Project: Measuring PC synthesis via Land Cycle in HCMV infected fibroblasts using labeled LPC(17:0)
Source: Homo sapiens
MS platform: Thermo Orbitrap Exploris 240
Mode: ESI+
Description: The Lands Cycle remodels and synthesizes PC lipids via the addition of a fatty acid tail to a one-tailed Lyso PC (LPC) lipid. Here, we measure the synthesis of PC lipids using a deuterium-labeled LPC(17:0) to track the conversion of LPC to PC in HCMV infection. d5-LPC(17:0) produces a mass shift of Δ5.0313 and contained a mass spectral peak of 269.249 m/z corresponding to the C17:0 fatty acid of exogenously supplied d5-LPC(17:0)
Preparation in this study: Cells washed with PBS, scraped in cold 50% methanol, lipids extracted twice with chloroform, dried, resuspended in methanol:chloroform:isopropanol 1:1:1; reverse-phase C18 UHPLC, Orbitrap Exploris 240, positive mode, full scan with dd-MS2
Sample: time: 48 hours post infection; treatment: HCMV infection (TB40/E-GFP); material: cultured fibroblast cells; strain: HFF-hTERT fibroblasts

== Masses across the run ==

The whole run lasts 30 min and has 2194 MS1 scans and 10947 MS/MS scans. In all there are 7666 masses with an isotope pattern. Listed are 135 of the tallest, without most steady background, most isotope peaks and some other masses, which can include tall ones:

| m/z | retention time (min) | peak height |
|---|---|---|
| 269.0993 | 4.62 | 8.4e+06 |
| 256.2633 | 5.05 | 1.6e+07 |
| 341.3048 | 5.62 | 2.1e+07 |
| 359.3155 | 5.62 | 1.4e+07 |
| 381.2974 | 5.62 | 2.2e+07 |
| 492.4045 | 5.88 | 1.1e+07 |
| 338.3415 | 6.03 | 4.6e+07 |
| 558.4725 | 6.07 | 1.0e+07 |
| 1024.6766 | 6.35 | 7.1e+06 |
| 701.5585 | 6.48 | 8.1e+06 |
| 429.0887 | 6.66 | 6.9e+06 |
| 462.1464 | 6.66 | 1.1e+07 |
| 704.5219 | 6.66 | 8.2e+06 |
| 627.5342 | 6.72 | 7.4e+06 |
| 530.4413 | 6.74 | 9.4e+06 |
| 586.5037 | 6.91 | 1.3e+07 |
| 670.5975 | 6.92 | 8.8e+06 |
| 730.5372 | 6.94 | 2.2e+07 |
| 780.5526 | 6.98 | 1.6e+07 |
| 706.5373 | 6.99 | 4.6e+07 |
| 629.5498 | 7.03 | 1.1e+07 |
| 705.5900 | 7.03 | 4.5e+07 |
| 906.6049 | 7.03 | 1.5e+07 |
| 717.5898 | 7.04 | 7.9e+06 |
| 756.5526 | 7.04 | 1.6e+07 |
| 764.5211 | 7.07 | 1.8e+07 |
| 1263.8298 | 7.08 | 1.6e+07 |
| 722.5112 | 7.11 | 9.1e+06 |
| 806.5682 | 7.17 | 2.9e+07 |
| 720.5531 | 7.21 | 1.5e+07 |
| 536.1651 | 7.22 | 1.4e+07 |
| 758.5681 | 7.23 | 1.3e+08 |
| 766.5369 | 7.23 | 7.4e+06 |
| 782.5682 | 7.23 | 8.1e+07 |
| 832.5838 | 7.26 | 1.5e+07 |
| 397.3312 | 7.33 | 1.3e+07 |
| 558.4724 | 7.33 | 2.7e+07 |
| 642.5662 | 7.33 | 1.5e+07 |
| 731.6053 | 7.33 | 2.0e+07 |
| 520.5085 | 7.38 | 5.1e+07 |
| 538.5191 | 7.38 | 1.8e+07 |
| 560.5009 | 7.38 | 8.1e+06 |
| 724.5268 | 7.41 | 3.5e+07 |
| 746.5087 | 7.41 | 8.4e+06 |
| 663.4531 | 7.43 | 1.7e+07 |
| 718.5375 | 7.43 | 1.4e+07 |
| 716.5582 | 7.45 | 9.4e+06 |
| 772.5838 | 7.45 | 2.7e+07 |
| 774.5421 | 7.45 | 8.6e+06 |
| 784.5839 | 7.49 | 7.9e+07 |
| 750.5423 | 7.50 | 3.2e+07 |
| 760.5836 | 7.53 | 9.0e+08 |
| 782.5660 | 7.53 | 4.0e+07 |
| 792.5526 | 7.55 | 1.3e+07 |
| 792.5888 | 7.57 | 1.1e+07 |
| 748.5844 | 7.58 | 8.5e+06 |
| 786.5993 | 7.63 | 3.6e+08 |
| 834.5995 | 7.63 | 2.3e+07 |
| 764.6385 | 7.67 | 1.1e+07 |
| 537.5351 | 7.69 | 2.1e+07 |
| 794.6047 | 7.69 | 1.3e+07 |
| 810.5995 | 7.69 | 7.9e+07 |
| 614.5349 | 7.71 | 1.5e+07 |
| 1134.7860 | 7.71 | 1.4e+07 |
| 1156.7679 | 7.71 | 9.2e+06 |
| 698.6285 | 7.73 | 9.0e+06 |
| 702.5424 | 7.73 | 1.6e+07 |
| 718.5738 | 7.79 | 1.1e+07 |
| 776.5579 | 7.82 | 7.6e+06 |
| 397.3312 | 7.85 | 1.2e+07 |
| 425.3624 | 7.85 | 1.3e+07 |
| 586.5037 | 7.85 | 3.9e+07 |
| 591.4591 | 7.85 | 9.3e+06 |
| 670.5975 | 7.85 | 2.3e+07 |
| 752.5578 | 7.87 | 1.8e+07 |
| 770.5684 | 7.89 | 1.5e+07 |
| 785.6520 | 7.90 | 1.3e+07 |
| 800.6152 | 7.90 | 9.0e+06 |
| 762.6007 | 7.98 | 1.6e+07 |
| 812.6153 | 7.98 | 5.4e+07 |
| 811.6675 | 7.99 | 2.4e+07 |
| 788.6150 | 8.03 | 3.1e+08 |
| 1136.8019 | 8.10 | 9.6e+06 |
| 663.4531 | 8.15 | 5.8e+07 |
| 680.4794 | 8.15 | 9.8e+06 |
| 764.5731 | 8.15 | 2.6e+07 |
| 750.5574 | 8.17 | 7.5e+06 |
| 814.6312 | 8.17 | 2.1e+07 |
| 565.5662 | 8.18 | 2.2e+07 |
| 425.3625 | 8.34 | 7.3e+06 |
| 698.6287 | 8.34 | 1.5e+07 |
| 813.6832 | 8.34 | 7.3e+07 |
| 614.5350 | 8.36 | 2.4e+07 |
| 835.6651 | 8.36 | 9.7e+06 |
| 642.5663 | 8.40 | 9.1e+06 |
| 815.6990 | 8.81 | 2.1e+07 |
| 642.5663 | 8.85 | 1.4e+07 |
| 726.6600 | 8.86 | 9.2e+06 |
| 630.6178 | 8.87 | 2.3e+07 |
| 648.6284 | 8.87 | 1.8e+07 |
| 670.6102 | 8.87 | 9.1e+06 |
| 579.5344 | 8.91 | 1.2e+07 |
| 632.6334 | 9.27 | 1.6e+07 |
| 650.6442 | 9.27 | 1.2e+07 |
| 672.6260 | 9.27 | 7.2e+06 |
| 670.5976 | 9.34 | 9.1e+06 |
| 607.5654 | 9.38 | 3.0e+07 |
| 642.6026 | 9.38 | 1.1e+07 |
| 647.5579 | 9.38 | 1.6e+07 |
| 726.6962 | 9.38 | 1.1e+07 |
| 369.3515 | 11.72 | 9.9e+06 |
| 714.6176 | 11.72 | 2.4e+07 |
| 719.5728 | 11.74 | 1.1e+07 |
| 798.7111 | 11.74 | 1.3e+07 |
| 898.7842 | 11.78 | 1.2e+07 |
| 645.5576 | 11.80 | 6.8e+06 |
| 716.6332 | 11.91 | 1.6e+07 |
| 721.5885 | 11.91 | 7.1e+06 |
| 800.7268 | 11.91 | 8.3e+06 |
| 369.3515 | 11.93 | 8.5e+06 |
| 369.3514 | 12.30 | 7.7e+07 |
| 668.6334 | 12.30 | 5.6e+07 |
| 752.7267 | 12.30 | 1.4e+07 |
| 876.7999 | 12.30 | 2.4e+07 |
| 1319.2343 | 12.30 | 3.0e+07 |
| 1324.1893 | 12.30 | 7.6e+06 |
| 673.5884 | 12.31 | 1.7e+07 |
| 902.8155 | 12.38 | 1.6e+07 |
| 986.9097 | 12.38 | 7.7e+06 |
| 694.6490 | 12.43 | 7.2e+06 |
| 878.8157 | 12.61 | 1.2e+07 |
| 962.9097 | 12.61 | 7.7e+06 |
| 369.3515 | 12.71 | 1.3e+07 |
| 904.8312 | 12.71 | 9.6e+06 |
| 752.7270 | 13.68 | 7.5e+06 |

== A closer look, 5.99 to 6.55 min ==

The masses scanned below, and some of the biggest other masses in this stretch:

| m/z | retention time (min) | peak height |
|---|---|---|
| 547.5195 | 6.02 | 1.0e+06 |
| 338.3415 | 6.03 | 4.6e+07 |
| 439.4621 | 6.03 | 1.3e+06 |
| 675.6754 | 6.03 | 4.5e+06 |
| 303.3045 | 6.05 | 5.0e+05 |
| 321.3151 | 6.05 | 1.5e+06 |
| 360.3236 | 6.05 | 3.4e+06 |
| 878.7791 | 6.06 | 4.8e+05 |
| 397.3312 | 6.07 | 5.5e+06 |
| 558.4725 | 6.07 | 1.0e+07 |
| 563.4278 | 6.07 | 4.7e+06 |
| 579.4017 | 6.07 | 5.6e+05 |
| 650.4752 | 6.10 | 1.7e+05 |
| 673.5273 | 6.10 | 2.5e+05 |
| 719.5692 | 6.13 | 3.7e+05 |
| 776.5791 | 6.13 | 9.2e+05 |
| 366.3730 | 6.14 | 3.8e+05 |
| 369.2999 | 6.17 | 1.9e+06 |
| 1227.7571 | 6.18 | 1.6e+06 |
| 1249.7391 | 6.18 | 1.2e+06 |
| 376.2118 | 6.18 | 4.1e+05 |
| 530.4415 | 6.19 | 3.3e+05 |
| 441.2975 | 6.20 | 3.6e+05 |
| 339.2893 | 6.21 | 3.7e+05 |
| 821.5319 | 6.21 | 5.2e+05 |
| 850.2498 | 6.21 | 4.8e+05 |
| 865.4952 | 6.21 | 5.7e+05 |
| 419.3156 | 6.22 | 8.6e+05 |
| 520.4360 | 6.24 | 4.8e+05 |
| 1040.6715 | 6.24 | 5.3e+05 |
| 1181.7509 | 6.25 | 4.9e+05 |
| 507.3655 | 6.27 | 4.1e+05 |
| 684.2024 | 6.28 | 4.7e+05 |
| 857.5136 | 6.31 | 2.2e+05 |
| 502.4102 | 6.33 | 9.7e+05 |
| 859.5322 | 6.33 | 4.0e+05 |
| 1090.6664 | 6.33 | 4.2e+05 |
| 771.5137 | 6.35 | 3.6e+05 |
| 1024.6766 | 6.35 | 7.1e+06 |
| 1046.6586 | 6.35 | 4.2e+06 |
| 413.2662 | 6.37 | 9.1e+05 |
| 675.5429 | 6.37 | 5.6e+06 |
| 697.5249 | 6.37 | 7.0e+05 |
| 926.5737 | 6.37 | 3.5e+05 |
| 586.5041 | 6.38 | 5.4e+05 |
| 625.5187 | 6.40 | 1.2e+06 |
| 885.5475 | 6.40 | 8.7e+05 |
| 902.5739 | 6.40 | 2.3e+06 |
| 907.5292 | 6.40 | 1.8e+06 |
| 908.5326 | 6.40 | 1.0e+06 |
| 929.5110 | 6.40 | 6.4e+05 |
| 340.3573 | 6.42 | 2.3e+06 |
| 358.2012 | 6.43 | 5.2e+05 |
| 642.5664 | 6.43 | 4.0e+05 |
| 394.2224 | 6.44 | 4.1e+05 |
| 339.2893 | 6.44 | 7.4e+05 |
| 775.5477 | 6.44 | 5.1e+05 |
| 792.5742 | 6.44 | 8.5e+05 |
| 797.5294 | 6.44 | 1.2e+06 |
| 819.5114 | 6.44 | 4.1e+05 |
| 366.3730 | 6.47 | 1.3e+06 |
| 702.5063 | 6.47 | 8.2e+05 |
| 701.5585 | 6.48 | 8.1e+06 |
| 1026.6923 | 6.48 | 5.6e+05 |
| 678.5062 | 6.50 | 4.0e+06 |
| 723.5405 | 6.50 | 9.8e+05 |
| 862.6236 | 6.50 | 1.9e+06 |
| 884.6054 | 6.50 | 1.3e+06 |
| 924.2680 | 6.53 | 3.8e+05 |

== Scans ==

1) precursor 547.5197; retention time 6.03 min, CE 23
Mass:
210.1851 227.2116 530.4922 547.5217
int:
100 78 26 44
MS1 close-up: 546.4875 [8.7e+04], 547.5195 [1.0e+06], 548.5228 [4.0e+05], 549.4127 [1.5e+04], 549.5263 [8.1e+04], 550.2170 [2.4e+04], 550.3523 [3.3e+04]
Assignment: Level 4: C35H67N2O2+.
Fragment ions:
  210.1851 C13H24NO+
  227.2116 C13H27N2O+
  530.4922 C35H64NO2+ loss of NH3
  547.5217 C35H67N2O2+ precursor

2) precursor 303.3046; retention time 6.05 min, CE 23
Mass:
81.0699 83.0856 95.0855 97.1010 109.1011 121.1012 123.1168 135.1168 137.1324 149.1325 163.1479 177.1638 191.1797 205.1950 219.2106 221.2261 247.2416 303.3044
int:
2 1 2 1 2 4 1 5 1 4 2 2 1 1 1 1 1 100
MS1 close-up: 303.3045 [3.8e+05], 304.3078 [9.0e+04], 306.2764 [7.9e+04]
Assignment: Composition C22H39+; not identified further. May be an in-source fragment. Estimated probability 1.00.
Fragment ions:
  81.0699 C6H9+
  83.0856 C6H11+
  95.0855 C7H11+
  97.1010 C7H13+
  109.1011 C8H13+
  121.1012 C9H13+
  123.1168 C9H15+
  135.1168 C10H15+
  137.1324 C10H17+
  149.1325 C11H17+
  163.1479 C12H19+
  177.1638 C13H21+
  191.1797 C14H23+
  205.1950 C15H25+ loss of C7H14
  219.2106 C16H27+ loss of C6H12
  221.2261 C16H29+ loss of C6H10
  247.2416 C18H31+ loss of C4H8
  303.3044 C22H39+ precursor

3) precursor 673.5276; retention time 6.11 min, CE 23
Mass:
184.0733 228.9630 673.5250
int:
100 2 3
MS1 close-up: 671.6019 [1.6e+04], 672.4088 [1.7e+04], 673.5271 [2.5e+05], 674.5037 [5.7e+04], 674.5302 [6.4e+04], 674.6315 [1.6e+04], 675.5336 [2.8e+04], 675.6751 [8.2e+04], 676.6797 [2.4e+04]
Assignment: SM 32:2;O2, C37H73N2O6P, [M+H]+; sphingomyelin by its class-specific fragments.
Fragment ions:
  184.0733 C5H15NO4P+
  673.5250 C37H74N2O6P+ precursor

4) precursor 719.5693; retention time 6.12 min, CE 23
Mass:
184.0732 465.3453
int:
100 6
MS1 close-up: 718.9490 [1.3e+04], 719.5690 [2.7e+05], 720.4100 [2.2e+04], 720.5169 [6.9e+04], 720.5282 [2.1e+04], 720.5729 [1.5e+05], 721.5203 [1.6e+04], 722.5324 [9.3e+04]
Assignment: Likely formula C39H79N2O7P ([M+H]+, ion C39H80N2O7P+). Estimated probability 0.91.
Fragment ions:
  184.0732 C5H15NO4P+
  465.3453 C23H50N2O5P+

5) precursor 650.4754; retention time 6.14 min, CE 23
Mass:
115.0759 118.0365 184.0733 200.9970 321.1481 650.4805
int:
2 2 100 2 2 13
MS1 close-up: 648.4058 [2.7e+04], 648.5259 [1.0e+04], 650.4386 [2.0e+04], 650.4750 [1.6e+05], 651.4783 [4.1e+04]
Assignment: Fragments are those of a phosphatidylcholine. Mass fits PC 26:0, C34H68NO8P, as [M+H]+.
Fragment ions:
  184.0733 C5H15NO4P+
  650.4805 C34H69NO8P+ precursor

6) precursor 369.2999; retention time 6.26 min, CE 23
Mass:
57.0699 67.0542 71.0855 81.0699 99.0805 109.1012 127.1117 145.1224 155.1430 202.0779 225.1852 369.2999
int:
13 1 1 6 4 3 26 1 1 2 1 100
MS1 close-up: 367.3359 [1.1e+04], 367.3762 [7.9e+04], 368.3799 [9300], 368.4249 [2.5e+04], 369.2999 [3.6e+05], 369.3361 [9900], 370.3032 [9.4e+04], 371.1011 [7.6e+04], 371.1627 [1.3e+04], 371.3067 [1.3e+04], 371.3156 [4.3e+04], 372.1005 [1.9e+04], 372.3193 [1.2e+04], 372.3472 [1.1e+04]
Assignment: Tentative composition C22H41O4+.
Fragment ions:
  57.0699 C4H9+
  81.0699 C6H9+
  99.0805 C6H11O+
  109.1012 C8H13+
  127.1117 C8H15O+
  155.1430 C10H19O+
  369.2999 C22H41O4+ precursor

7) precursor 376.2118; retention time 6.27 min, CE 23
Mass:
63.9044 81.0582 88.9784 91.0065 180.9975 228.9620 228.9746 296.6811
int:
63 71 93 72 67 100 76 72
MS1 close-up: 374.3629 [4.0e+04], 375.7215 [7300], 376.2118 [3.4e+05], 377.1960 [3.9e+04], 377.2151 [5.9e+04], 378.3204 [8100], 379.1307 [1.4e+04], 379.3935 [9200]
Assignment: Tentative composition C21H30NO5+. Another ion of the same compound would help confirm this. Much of the strong signal is not assigned to this ion.

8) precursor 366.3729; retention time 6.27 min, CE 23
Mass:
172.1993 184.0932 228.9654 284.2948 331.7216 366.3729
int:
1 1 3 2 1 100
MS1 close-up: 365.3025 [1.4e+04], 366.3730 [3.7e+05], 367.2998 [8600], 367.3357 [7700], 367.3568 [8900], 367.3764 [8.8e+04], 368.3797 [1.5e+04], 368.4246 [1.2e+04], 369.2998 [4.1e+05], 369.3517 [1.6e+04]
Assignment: Tentative composition C24H48NO+.

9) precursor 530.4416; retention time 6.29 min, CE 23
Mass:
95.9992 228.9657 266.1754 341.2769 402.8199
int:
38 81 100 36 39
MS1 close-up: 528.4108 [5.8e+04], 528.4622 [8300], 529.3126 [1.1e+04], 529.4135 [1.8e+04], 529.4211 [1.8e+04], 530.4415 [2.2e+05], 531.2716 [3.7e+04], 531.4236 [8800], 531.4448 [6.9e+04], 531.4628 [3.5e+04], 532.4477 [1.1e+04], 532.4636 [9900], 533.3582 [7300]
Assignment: Composition C30H60NO6+; not identified further. This scan alone may not settle the call. Much of the strong signal is not assigned to this ion.

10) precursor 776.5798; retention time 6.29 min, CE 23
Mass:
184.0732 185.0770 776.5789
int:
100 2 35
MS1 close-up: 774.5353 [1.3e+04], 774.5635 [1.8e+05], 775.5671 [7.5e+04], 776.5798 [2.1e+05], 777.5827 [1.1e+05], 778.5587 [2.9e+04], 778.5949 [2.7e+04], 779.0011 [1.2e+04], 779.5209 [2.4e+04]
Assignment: Probably PC 34:1;O, C42H82NO9P, as [M+H]+. Estimated probability 0.73.
Fragment ions:
  184.0732 C5H15NO4P+
  776.5789 C42H83NO9P+ precursor

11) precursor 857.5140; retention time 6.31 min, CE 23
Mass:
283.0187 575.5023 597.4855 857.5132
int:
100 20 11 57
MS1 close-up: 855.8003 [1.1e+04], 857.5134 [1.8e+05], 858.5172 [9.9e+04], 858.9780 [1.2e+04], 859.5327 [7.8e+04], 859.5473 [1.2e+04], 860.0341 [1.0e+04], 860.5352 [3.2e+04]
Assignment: Likely formula C43H79O13P ([M+Na]+, ion C43H79NaO13P+). Estimated probability 0.96. Likely class: Glycerophospholipids.
Fragment ions:
  283.0187 C6H13NaO9P+
  857.5132 C43H79NaO13P+ precursor

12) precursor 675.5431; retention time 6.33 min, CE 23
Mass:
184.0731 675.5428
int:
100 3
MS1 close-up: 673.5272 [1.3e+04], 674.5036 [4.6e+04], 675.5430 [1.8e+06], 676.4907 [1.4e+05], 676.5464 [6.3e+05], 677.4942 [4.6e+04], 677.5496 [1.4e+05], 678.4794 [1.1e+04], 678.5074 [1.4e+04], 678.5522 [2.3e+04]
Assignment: Likely formula C37H75N2O6P ([M+H]+, ion C37H76N2O6P+). Estimated probability 0.98. Likely class: Sphingolipids.
Fragment ions:
  184.0731 C5H15NO4P+
  675.5428 C37H76N2O6P+ precursor

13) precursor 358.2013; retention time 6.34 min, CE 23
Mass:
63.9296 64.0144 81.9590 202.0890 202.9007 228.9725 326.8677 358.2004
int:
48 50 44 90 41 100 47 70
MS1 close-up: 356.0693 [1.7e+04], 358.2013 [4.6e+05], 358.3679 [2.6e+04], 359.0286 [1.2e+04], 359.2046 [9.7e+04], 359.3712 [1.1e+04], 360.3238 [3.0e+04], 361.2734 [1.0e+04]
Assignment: Tentative composition C21H28NO4+. This scan alone may not settle the call.

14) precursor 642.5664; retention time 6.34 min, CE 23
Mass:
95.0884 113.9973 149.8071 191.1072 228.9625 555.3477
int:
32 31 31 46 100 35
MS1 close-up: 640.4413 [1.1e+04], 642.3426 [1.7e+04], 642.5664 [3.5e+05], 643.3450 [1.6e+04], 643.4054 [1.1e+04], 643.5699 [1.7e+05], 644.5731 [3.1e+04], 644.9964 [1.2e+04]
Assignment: Tentative composition C38H76NO6+. This scan alone may not settle the call. Much of the strong signal is not assigned to this ion.

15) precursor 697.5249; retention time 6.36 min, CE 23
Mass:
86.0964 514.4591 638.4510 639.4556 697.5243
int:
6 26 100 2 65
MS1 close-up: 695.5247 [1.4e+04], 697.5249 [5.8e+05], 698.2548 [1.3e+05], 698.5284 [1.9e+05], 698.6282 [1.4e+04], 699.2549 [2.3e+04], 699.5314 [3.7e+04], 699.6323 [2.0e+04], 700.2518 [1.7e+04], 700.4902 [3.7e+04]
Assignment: Appears at about the same time as scan 12, and the two masses fit one molecule, C37H75N2O6P, as [M+H]+ there and [M+Na]+ here. Lipid SM 32:1;O2 (C37H75N2O6P, [M+Na]+); chains and positions are not fixed. Estimated probability 0.93.
Fragment ions:
  86.0964 C5H12N+
  514.4591 C32H61NNaO2+
  638.4510 C34H66NNaO6P+ loss of C3H9N
  697.5243 C37H75N2NaO6P+ precursor

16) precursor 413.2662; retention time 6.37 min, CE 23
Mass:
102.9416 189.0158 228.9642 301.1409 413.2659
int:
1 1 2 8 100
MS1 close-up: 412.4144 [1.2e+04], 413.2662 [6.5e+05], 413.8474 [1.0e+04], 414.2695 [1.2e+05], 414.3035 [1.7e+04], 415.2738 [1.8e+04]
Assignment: [M+Na]+ of C24H38O4; a weak lead is Dioctyl Phthalate, CCCCCCCCOC(=O)c1ccccc1C(=O)OCCCCCCCC or something close to it. Estimated probability 0.53. Likely class: Benzene and substituted derivatives.
Structure candidates for C24H38O4 [M+Na]+, most likely first:
  Dioctyl Phthalate, CCCCCCCCOC(=O)c1ccccc1C(=O)OCCCCCCCC: 47%
  Diisooctyl phthalate, CC(C)CCCCCOC(=O)c1ccccc1C(=O)OCCCCCC(C)C: 26%
  CCCCCCC(C)OC(=O)c1ccccc1C(=O)OC(C)CCCCCC: 3%
  none of these: 24%
Fragment ions:
  189.0158 C8H6NaO4+
  301.1409 C16H22NaO4+
  413.2659 C24H38NaO4+ precursor

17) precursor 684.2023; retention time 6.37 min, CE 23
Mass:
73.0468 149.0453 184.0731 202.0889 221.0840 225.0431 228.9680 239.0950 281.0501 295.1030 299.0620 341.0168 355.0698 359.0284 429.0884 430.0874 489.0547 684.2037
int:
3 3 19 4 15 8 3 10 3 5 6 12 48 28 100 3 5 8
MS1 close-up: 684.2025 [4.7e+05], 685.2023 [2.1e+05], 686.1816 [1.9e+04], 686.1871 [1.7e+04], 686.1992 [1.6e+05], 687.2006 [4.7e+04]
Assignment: Reads as siloxane background ion. Estimated probability 0.95.

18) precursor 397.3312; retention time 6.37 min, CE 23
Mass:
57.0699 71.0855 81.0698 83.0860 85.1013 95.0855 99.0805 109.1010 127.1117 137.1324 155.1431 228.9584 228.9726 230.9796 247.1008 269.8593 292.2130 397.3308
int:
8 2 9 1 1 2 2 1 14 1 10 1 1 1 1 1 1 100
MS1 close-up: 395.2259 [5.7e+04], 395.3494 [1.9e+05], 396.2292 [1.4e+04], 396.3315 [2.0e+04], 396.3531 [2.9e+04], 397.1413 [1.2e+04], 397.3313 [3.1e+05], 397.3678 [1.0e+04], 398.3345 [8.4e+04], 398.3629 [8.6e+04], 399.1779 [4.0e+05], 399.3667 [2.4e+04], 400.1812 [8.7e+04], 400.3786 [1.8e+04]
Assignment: Composition C24H45O4+; not identified further. Estimated probability 0.99. Likely class: Fatty Acyls.
Structure candidates for C24H46O5 [M+H-H2O]+, most likely first:
  [2-(hydroxymethyl)-2-(octanoyloxymethyl)butyl] decanoate, CCCCCCCCCC(=O)OCC(CC)(CO)COC(=O)CCCCCCC: 18%
  none of these: 82%
Fragment ions:
  57.0699 C4H9+
  71.0855 C5H11+
  81.0698 C6H9+
  83.0860 C6H11+
  85.1013 C6H13+
  95.0855 C7H11+
  99.0805 C6H11O+
  109.1010 C8H13+
  127.1117 C8H15O+
  137.1324 C10H17+
  155.1431 C10H19O+
  397.3308 C24H45O4+ precursor

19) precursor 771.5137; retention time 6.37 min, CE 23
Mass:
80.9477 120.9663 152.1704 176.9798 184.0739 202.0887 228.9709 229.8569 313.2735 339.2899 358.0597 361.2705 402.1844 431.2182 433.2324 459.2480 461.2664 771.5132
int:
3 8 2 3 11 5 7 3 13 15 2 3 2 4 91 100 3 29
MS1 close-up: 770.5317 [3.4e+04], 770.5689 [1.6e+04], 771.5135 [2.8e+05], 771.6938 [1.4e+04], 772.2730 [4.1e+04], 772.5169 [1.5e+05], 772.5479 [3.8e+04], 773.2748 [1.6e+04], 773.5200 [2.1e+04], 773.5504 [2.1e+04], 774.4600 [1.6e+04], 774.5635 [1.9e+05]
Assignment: Tentative composition C40H77NaO10P+.
Fragment ions:
  313.2735 C19H37O3+
  339.2899 C21H39O3+
  433.2324 C19H39NaO7P+
  459.2480 C21H41NaO7P+
  771.5132 C40H77NaO10P+ precursor

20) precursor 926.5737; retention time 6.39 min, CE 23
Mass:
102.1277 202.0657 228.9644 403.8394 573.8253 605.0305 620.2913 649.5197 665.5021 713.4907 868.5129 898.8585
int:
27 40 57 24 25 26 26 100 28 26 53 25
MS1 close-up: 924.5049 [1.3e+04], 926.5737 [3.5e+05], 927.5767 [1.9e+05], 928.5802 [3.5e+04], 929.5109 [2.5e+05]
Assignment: Tentative composition C49H85NO13P+. This scan alone may not settle the call.

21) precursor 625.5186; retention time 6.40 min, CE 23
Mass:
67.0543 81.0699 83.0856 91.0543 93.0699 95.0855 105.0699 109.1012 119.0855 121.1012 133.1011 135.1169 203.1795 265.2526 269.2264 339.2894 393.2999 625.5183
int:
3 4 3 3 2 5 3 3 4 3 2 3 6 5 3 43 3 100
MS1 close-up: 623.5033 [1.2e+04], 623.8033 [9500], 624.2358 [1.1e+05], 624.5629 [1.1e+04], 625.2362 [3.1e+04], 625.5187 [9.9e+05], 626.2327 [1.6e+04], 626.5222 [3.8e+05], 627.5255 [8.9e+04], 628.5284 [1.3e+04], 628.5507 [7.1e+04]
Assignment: Composition C41H69O4+; not identified further. Estimated probability 0.98. Likely class: Glycerolipids.
Fragment ions:
  67.0543 C5H7+
  81.0699 C6H9+
  83.0856 C6H11+
  91.0543 C7H7+
  93.0699 C7H9+
  95.0855 C7H11+
  105.0699 C8H9+
  109.1012 C8H13+
  119.0855 C9H11+
  121.1012 C9H13+
  133.1011 C10H13+
  135.1169 C10H15+
  203.1795 C15H23+
  265.2526 C18H33O+
  269.2264 C20H29+
  339.2894 C21H39O3+
  393.2999 C24H41O4+
  625.5183 C41H69O4+ precursor

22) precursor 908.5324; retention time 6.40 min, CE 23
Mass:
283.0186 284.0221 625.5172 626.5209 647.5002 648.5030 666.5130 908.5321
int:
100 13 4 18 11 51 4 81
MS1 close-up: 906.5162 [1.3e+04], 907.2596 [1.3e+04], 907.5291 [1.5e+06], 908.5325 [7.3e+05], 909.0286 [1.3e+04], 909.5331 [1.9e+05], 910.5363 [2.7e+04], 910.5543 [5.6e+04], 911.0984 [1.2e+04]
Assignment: Lipid PI 38:5 (C47H81O13P, [M+Na]+); chains and positions are not fixed. The selected precursor is its M+1 isotope peak. Estimated probability 0.91.

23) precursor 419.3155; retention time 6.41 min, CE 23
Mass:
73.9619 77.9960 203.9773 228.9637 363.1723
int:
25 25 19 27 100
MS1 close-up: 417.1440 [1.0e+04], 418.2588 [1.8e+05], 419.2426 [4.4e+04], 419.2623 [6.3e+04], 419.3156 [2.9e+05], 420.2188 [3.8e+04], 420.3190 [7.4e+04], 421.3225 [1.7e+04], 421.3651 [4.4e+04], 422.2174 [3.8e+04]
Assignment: Tentative composition C26H43O4+. Much of the strong signal is not assigned to this ion.

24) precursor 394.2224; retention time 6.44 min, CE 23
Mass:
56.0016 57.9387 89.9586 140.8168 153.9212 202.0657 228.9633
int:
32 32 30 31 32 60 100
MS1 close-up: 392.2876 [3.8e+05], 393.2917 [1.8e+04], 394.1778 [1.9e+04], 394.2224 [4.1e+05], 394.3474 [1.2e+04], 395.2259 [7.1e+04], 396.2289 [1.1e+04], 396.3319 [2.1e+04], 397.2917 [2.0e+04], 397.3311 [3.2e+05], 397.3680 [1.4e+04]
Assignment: Tentative composition C21H32NO6+. This scan alone may not settle the call.

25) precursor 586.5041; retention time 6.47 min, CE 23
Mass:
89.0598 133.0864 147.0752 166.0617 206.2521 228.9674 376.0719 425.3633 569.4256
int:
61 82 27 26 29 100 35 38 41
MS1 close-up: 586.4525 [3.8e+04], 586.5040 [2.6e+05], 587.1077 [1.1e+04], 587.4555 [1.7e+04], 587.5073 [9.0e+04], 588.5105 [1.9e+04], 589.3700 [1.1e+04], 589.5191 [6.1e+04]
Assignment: Composition C34H68NO6+; not identified further. This scan alone may not settle the call. Much of the strong signal is not assigned to this ion.

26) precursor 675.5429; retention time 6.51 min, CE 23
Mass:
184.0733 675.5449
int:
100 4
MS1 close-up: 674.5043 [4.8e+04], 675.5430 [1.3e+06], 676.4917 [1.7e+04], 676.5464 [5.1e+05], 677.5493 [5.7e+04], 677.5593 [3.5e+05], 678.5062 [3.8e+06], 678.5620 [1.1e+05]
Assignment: Appears at about the same time as scan 15, and the two masses fit one molecule, C37H75N2O6P, as [M+Na]+ there and [M+H]+ here. That would make the ion C37H76N2O6P+.
Fragment ions:
  184.0733 C5H15NO4P+
  675.5449 C37H76N2O6P+ precursor

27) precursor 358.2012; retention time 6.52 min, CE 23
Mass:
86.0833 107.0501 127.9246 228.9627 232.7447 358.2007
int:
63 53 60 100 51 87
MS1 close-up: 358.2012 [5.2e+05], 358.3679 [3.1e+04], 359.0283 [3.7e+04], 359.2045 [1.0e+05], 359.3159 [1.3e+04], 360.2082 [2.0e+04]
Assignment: Composition C21H28NO4+; not identified further. This scan alone may not settle the call.

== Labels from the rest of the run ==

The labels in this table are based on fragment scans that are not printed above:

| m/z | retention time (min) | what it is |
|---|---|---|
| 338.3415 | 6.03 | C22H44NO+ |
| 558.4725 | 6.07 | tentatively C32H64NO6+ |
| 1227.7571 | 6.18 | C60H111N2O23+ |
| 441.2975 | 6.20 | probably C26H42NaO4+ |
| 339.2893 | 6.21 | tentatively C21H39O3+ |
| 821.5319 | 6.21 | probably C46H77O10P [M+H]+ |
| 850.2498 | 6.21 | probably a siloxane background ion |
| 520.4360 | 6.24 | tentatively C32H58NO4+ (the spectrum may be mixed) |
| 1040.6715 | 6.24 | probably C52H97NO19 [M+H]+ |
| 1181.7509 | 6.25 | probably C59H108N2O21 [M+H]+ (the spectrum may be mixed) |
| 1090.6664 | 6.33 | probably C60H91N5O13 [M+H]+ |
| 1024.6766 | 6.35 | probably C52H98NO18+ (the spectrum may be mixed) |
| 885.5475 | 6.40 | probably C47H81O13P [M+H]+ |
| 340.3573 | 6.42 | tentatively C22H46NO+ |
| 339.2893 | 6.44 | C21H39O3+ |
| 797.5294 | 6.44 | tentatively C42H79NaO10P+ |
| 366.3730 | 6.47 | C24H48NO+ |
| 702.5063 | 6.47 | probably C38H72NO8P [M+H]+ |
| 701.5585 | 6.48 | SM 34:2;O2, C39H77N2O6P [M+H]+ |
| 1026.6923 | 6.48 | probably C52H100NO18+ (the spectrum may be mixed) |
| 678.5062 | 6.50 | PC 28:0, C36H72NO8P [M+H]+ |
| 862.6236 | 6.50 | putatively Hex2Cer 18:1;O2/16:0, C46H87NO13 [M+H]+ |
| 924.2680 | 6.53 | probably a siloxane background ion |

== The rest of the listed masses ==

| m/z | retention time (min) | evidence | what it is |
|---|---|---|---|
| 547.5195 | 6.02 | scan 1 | C35H67N2O2+ |
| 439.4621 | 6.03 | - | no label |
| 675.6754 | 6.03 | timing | probably [2M+H]+ of the molecule that gives 338.3415 (C22H43NO) |
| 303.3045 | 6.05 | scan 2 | C22H39+ |
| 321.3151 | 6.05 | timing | probably [M+H-NH3]+ of the molecule that gives 338.3415 (C22H43NO) |
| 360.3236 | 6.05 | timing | probably [M+Na]+ of the molecule that gives 338.3415 (C22H43NO) |
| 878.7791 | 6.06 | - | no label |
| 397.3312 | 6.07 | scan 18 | C24H45O4+ |
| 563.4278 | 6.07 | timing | probably [M+Na]+ of the molecule that gives 558.4725 (tentatively C32H60O6) |
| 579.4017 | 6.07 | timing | probably [M+K]+ of the molecule that gives 558.4725 (tentatively C32H60O6) |
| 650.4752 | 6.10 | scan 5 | PC 26:0, C34H68NO8P [M+H]+ |
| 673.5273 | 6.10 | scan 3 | SM 32:2;O2, C37H73N2O6P [M+H]+ |
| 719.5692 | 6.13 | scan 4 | probably C39H79N2O7P [M+H]+ |
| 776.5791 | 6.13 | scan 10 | likely PC 34:1;O, C42H82NO9P [M+H]+ |
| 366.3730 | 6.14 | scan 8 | tentatively C24H48NO+ |
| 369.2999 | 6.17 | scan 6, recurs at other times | tentatively C22H41O4+ (perhaps background, or a peak's tail) |
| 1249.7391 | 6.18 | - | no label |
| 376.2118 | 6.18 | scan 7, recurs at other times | tentatively C21H30NO5+ (the spectrum may be mixed) (perhaps background, or a peak's tail) |
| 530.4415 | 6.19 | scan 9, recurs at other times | probably C30H60NO6+ (the spectrum may be mixed) (perhaps background, or a peak's tail) |
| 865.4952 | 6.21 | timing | probably [M+2Na-H]+ of the molecule that gives 821.5319 (C46H77O10P) |
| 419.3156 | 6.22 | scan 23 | tentatively C26H43O4+ (the spectrum may be mixed) |
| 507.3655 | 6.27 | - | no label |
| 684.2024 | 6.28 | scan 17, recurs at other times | probably a siloxane background ion (perhaps background, or a peak's tail) |
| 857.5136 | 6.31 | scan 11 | probably C43H79O13P [M+Na]+ |
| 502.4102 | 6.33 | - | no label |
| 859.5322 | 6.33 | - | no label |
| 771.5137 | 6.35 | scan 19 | tentatively C40H77NaO10P+ |
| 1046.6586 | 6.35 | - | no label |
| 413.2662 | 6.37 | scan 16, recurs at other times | tentatively Dioctyl Phthalate or an isomer, C24H38O4 [M+Na]+, usually a lab contaminant (perhaps background, or a peak's tail) |
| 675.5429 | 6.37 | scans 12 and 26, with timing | probably [M+H]+ of the molecule that gives 697.5249 (SM 32:1;O2) |
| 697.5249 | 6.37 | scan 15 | SM 32:1;O2, C37H75N2O6P [M+Na]+ |
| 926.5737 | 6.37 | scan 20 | tentatively C49H85NO13P+ |
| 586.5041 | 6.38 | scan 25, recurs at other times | probably C34H68NO6+ (the spectrum may be mixed) (perhaps background, or a peak's tail) |
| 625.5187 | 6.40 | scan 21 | C41H69O4+ |
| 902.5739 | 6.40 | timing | probably [M+NH4]+ of the molecule that gives 885.5475 (C47H81O13P) |
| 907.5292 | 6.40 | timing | probably [M+Na]+ of the molecule that gives 885.5475 (C47H81O13P) |
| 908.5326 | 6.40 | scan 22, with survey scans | probably an isotope peak of 907.5292 |
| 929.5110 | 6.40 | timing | probably [M+2Na-H]+ of the molecule that gives 885.5475 (C47H81O13P) |
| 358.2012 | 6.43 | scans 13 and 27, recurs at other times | tentatively C21H28NO4+ (perhaps background, or a peak's tail) |
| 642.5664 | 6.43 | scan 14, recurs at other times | tentatively C38H76NO6+ (the spectrum may be mixed) (perhaps background, or a peak's tail) |
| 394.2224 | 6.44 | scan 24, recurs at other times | tentatively C21H32NO6+ (perhaps background, or a peak's tail) |
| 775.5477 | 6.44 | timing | probably [M+H]+ of the molecule that gives 797.5294 (tentatively C42H79O10P) |
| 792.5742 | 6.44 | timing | probably [M+NH4]+ of the molecule that gives 797.5294 (tentatively C42H79O10P) |
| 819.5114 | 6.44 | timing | probably [M+2Na-H]+ of the molecule that gives 797.5294 (tentatively C42H79O10P) |
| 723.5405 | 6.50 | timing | probably [M+Na]+ of the molecule that gives 701.5585 (SM 34:2;O2) |
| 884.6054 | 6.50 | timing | probably [M+Na]+ of the molecule that gives 862.6236 (putatively Hex2Cer 18:1;O2/16:0) |

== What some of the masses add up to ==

- At 6.03 min, 4 masses probably come from one molecule, C22H43NO: 338.3415 [M+H]+, 360.3236 [M+Na]+, 675.6754 [2M+H]+ and 321.3151 [M+H-NH3]+.
- At 6.07 min, 3 masses probably come from one molecule, C32H60O6: 558.4725 [M+NH4]+, 563.4278 [M+Na]+ and 579.4017 [M+K]+.
- At 6.21 min, 2 masses probably come from one molecule, C46H77O10P: 821.5319 [M+H]+ and 865.4952 [M+2Na-H]+.
- At 6.37 min, 2 masses probably come from one molecule, SM 32:1;O2 (C37H75N2O6P): 697.5249 [M+Na]+ and 675.5429 [M+H]+.
- At 6.40 min, 4 masses probably come from one molecule, C47H81O13P: 885.5475 [M+H]+, 907.5292 [M+Na]+, 902.5739 [M+NH4]+ and 929.5110 [M+2Na-H]+.
- At 6.44 min, 4 masses probably come from one molecule, C42H79O10P: 797.5294 [M+Na]+, 775.5477 [M+H]+, 792.5742 [M+NH4]+ and 819.5114 [M+2Na-H]+.
- At 6.48 min, 2 masses probably come from one molecule, SM 34:2;O2 (C39H77N2O6P): 701.5585 [M+H]+ and 723.5405 [M+Na]+.
- At 6.50 min, 2 masses probably come from one molecule, putatively Hex2Cer 18:1;O2/16:0 (C46H87NO13): 862.6236 [M+H]+ and 884.6054 [M+Na]+.